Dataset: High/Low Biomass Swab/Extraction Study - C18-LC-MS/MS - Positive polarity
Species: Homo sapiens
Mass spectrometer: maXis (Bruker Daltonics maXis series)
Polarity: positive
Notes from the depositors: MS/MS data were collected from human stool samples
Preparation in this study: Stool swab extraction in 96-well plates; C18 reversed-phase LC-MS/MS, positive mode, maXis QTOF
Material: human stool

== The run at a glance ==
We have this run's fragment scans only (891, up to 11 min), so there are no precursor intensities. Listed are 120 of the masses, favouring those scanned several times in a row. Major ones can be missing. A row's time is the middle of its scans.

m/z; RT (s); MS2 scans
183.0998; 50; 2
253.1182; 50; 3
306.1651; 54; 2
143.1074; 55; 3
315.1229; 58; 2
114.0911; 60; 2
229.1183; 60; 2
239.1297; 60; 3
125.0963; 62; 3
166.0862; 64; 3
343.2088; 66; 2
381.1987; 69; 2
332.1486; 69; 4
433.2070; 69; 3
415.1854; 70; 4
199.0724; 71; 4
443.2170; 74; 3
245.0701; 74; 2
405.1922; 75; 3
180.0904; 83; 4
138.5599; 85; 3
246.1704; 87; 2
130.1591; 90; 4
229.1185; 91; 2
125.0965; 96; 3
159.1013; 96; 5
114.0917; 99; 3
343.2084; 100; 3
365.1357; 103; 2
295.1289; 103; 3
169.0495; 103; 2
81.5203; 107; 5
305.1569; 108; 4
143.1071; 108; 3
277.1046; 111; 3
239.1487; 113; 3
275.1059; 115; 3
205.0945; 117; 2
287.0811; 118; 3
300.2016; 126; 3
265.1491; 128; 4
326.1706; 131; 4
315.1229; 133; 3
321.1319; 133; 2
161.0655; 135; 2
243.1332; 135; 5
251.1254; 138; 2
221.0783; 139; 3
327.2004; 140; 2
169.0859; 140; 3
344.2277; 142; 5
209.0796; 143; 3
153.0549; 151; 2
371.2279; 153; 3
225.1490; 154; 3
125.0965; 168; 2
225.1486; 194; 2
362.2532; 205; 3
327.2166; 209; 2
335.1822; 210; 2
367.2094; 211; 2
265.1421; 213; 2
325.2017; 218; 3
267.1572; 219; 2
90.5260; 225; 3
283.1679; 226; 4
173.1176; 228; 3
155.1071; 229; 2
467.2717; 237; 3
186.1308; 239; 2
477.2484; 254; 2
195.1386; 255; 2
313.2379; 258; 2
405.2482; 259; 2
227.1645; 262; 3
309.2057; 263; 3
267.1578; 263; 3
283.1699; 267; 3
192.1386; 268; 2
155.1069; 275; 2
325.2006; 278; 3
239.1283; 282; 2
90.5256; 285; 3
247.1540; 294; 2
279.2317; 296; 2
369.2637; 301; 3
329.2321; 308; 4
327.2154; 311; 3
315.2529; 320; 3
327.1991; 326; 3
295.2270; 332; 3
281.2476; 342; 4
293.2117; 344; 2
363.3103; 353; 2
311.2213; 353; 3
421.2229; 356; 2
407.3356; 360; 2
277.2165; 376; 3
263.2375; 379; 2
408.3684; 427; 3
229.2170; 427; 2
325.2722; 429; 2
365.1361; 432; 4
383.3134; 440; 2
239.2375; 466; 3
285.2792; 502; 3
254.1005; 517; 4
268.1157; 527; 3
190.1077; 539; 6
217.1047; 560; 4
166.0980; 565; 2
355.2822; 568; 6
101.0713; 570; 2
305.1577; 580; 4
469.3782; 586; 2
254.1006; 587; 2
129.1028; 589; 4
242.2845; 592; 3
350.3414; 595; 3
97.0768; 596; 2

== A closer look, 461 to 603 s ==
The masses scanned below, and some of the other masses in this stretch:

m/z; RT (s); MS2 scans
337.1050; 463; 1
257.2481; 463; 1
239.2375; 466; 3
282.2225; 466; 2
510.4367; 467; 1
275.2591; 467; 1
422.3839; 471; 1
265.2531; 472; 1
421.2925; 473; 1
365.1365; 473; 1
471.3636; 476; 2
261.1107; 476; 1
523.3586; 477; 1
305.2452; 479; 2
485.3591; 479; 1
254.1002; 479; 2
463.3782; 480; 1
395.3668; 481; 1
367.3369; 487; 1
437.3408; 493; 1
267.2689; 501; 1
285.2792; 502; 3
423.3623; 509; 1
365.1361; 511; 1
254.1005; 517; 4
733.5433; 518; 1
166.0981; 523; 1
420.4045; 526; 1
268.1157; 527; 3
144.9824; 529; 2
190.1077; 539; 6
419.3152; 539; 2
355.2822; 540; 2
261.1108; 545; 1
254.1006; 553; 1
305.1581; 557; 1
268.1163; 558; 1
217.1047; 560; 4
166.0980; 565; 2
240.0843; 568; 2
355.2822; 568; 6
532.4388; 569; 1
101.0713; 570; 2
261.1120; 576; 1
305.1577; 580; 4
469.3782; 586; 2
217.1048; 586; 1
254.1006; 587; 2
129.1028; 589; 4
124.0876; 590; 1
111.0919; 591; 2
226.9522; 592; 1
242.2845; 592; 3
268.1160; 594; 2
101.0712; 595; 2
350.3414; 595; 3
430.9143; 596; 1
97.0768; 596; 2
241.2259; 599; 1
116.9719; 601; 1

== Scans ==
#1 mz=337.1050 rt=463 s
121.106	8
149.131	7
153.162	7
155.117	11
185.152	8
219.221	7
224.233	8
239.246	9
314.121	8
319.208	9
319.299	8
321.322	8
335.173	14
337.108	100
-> Best ion formula, uncertain: C18H18NaO5+. This ion alone may not settle the call.

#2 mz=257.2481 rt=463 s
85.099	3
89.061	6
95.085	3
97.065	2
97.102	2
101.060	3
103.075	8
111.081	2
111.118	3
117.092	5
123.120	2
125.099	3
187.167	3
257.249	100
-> Composition C16H33O2+; not identified further. (p = 0.99). Likely class: Fatty Acyls.
Peaks: 95.085: C7H11+; 97.065: C6H9O+; 97.102: C7H13+ loss of C9H20O2; 101.060: C5H9O2+ loss of C11H24; 103.075: C5H11O2+ loss of C11H22; 111.081: C7H11O+; 111.118: C8H15+ loss of C8H18O2; 117.092: C6H13O2+ loss of C10H20; 257.249: C16H33O2+ precursor

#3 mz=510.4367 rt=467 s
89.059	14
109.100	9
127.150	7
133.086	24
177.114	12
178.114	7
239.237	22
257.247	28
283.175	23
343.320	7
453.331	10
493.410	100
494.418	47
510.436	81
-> Neutral losses: NH3 to 493.410. Fragments with one fitting formula: 89.059 C4H9O2+.

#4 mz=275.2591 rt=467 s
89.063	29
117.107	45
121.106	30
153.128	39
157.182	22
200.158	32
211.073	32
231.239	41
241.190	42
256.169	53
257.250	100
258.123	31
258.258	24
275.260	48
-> Best ion formula, uncertain: C16H35O3+. This scan alone may not settle the call. Much of the strong signal is not assigned to this ion.

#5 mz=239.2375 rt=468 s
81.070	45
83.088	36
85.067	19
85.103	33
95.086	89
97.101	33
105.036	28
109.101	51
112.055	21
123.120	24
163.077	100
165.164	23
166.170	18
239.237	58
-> Best ion formula, uncertain: C16H31O+. Much of the strong signal is not assigned to this ion.

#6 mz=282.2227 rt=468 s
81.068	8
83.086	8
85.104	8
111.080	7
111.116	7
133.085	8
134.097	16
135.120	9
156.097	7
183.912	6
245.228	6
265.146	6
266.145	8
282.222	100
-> Fragments with one fitting formula: 134.097 C9H12N+, 111.116 C8H15+, 83.086 C6H11+.

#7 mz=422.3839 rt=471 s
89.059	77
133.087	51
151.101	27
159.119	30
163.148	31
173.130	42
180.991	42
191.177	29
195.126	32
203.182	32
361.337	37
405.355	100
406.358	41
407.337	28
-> Neutral losses: NH3 to 405.355. Fragments with one fitting formula: 163.148 C12H19+, 89.059 C4H9O2+. Commonly read as 89.059 (polyethylene glycol unit), though other structures fit.

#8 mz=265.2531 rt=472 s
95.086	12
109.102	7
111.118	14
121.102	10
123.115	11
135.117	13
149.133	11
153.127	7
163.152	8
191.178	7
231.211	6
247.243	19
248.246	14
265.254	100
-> Composition C18H33O+; not identified further. (p = 1.00).
Peaks: 95.086: C7H11+ loss of C11H22O; 109.102: C8H13+ loss of C10H20O; 111.118: C8H15+ loss of C10H18O; 121.102: C9H13+ loss of C9H20O; 135.117: C10H15+ loss of C8H18O; 149.133: C11H17+ loss of C7H16O; 153.127: C10H17O+ loss of C8H16; 191.178: C14H23+ loss of C4H10O; 231.211: C17H27+; 247.243: C18H31+ loss of H2O; 265.254: C18H33O+ precursor

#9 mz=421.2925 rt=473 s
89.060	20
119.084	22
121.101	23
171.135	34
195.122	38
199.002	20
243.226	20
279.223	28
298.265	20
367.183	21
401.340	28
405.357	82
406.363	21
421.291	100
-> Best ion formula, uncertain: C23H42NaO5+. This ion alone may not settle the call. Much of the strong signal is not assigned to this ion.

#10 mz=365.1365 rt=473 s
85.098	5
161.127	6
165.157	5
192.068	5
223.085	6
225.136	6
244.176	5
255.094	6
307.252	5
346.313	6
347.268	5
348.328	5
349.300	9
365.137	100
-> Composition C20H22NaO5+; not identified further. This ion alone may not settle the call.

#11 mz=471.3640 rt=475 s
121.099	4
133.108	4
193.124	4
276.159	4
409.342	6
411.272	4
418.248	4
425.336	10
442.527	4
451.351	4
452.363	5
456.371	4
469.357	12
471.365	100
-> Unassigned.

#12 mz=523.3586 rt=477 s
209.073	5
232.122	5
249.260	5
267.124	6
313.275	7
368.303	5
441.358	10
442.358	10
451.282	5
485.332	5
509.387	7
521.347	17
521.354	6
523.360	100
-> Best ion formula, uncertain: C28H52NaO7+. This ion alone may not settle the call.

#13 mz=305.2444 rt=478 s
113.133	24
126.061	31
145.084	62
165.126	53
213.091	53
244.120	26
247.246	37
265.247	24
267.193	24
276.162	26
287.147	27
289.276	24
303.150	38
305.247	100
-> Composition C18H34NaO2+; not identified further. This ion alone may not settle the call. Much of the strong signal is not assigned to this ion.

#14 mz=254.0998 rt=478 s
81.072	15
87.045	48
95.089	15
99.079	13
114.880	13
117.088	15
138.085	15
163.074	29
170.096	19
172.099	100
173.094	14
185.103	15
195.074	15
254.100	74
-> Composition C10H17NNaO5+; not identified further. This scan alone may not settle the call.

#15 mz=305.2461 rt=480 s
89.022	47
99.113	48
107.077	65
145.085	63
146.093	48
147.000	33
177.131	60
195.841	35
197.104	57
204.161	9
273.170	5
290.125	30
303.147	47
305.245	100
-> Best ion formula, uncertain: C18H34NaO2+. This ion alone may not settle the call. Much of the strong signal is not assigned to this ion.

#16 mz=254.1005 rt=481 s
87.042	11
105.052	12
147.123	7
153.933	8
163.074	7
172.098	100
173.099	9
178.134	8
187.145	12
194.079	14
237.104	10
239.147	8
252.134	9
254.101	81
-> Likely formula C10H17NO5 ([M+Na]+, ion C10H17NNaO5+). This scan alone may not settle the call. (p = 0.84).
Peaks: 172.098: C8H14NO3+ loss of C2H3NaO2; 194.079: C8H13NNaO3+ loss of C2H4O2; 254.101: C10H17NNaO5+ precursor
Structure candidates for C10H17NO5 [M+Na]+, most likely first: 2-[acetyl(2-acetyloxyethyl)amino]ethyl acetate, CC(=O)OCCN(CCOC(C)=O)C(C)=O (0.34); (2-acetamido-3-acetyloxybutyl) acetate, CC(=O)NC(COC(C)=O)C(C)OC(C)=O (0.03); not listed (0.63)

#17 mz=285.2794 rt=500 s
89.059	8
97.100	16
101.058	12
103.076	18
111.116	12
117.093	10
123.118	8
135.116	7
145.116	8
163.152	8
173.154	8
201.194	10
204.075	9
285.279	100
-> Composition C18H37O2+; not identified further.

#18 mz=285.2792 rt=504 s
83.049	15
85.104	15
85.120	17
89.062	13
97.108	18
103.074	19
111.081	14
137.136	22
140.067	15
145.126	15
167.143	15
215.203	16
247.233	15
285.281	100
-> Best ion formula, uncertain: C18H37O2+. This scan alone may not settle the call.

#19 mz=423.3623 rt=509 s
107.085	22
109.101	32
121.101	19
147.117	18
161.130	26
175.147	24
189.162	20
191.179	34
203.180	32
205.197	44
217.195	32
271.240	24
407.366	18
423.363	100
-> Composition C30H47O+; not identified further. (p = 0.92).
Peaks: 107.085: C8H11+; 109.101: C8H13+; 121.101: C9H13+; 147.117: C11H15+; 175.147: C13H19+; 191.179: C14H23+; 203.180: C15H23+; 205.197: C15H25+; 217.195: C16H25+; 423.363: C30H47O+ precursor

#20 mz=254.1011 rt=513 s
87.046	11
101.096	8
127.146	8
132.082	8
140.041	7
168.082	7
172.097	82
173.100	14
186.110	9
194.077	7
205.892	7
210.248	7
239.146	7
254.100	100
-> Best ion formula, uncertain: C10H17NNaO5+. (p = 0.57).
Peaks: 87.046: C4H7O2+ loss of C6H10NNaO3; 101.096: C6H13O+ loss of C4H4NNaO4; 132.082: C9H10N+; 172.097: C8H14NO3+ loss of C2H3NaO2; 254.100: C10H17NNaO5+ precursor
Structure candidates for C10H17NO5 [M+Na]+, most likely first: 2-[acetyl(2-acetyloxyethyl)amino]ethyl acetate, CC(=O)OCCN(CCOC(C)=O)C(C)=O (0.45); not listed (0.55)

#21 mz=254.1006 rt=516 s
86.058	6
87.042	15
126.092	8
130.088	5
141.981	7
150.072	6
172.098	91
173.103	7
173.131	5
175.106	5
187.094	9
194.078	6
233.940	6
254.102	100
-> Tentatively 2-[acetyl(2-acetyloxyethyl)amino]ethyl acetate, CC(=O)OCCN(CCOC(C)=O)C(C)=O (C10H17NO5, [M+Na]+). (p = 0.54). Likely class: Carboxylic acids and derivatives. This scan alone may not settle the call.
Peaks: 126.092: C7H12NO+ loss of C3H5NaO4; 172.098: C8H14NO3+ loss of C2H3NaO2; 187.094: C7H16NaO4+ loss of C3HNO; 194.078: C8H13NNaO3+ loss of C2H4O2; 254.102: C10H17NNaO5+ precursor
Structure candidates for C10H17NO5 [M+Na]+, most likely first: 2-[acetyl(2-acetyloxyethyl)amino]ethyl acetate, CC(=O)OCCN(CCOC(C)=O)C(C)=O (0.54); not listed (0.46)

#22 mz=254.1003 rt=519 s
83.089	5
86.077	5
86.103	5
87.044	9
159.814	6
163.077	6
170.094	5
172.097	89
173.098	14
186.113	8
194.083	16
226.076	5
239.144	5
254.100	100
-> Tentatively 2-[acetyl(2-acetyloxyethyl)amino]ethyl acetate, CC(=O)OCCN(CCOC(C)=O)C(C)=O (C10H17NO5, [M+Na]+). (p = 0.55). Likely class: Carboxylic acids and derivatives. This scan alone may not settle the call.
Peaks: 87.044: C4H7O2+ loss of C6H10NNaO3; 172.097: C8H14NO3+ loss of C2H3NaO2; 186.113: C9H16NO3+ loss of CHNaO2; 254.100: C10H17NNaO5+ precursor
Structure candidates for C10H17NO5 [M+Na]+, most likely first: 2-[acetyl(2-acetyloxyethyl)amino]ethyl acetate, CC(=O)OCCN(CCOC(C)=O)C(C)=O (0.55); not listed (0.45)

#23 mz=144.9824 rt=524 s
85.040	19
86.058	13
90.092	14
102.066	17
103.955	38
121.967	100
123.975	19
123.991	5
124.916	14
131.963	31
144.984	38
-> Probably not a sample metabolite as such: iron adduct ion, FeC3H7NO2+. (p = 0.95)

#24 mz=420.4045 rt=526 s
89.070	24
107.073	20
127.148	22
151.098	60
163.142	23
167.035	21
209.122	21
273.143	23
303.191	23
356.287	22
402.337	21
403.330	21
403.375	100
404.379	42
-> Neutral losses: NH3 to 403.375. Fragments with one fitting formula: 127.148 C9H19+, 89.070 C3H9N2O+.

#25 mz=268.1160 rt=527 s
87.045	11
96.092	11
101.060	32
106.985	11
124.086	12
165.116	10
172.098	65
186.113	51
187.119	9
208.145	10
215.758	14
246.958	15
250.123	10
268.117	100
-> Fragments with one fitting formula: 87.045 C4H7O2+. Tentative formulas, best first: C13H18NO5+ 0.10.

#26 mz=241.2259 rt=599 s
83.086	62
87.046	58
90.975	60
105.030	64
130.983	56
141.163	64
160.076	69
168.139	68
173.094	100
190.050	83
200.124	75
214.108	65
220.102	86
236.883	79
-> Fragments with one fitting formula: 141.163 C10H21+, 83.086 C6H11+.

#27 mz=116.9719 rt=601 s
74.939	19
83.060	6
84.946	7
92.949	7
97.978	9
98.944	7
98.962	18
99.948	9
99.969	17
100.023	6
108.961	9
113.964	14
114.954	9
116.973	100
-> Best ion formula, uncertain: C2H3ClNaO2+.

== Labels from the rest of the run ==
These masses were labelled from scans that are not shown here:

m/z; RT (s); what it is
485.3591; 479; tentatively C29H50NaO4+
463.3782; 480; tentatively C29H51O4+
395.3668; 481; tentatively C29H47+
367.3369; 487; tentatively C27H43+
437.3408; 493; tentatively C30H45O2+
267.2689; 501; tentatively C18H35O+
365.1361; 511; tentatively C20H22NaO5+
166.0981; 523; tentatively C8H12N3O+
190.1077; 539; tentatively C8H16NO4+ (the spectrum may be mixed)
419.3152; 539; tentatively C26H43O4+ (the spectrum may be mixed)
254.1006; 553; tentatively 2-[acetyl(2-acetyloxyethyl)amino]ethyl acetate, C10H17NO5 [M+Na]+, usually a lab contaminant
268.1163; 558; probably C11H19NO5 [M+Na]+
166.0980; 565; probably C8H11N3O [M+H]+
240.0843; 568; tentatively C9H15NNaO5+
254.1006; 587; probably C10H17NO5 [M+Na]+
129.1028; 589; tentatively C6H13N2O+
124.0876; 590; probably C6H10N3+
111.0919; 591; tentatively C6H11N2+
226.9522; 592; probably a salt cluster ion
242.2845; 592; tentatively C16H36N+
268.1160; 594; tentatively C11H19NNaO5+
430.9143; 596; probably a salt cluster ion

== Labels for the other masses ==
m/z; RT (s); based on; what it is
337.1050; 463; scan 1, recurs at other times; tentatively C18H18NaO5+ (perhaps background, or a peak's tail)
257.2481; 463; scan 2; C16H33O2+
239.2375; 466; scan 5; tentatively C16H31O+ (the spectrum may be mixed)
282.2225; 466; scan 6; unknown
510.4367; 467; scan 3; unknown
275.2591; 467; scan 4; tentatively C16H35O3+ (the spectrum may be mixed)
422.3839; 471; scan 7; unknown
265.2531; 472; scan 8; C18H33O+
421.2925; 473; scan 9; tentatively C23H42NaO5+ (the spectrum may be mixed)
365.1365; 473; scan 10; probably C20H22NaO5+
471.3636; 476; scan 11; unknown
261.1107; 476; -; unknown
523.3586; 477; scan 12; tentatively C28H52NaO7+
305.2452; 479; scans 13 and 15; probably C18H34NaO2+ (the spectrum may be mixed)
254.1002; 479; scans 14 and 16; probably C10H17NO5 [M+Na]+
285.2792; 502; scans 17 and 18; probably C18H37O2+
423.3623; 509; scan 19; C30H47O+
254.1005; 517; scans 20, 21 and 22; tentatively 2-[acetyl(2-acetyloxyethyl)amino]ethyl acetate, C10H17NO5 [M+Na]+, usually a lab contaminant
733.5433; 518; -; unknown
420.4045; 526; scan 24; unknown
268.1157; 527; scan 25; unknown
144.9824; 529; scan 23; probably an iron adduct ion
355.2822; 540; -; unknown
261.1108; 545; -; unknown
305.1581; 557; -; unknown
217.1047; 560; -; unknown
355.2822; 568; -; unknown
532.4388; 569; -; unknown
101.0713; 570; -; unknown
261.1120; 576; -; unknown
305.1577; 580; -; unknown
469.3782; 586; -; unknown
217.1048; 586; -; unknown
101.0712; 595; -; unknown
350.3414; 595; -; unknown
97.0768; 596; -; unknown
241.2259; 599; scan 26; unknown
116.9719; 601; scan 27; tentatively C2H3ClNaO2+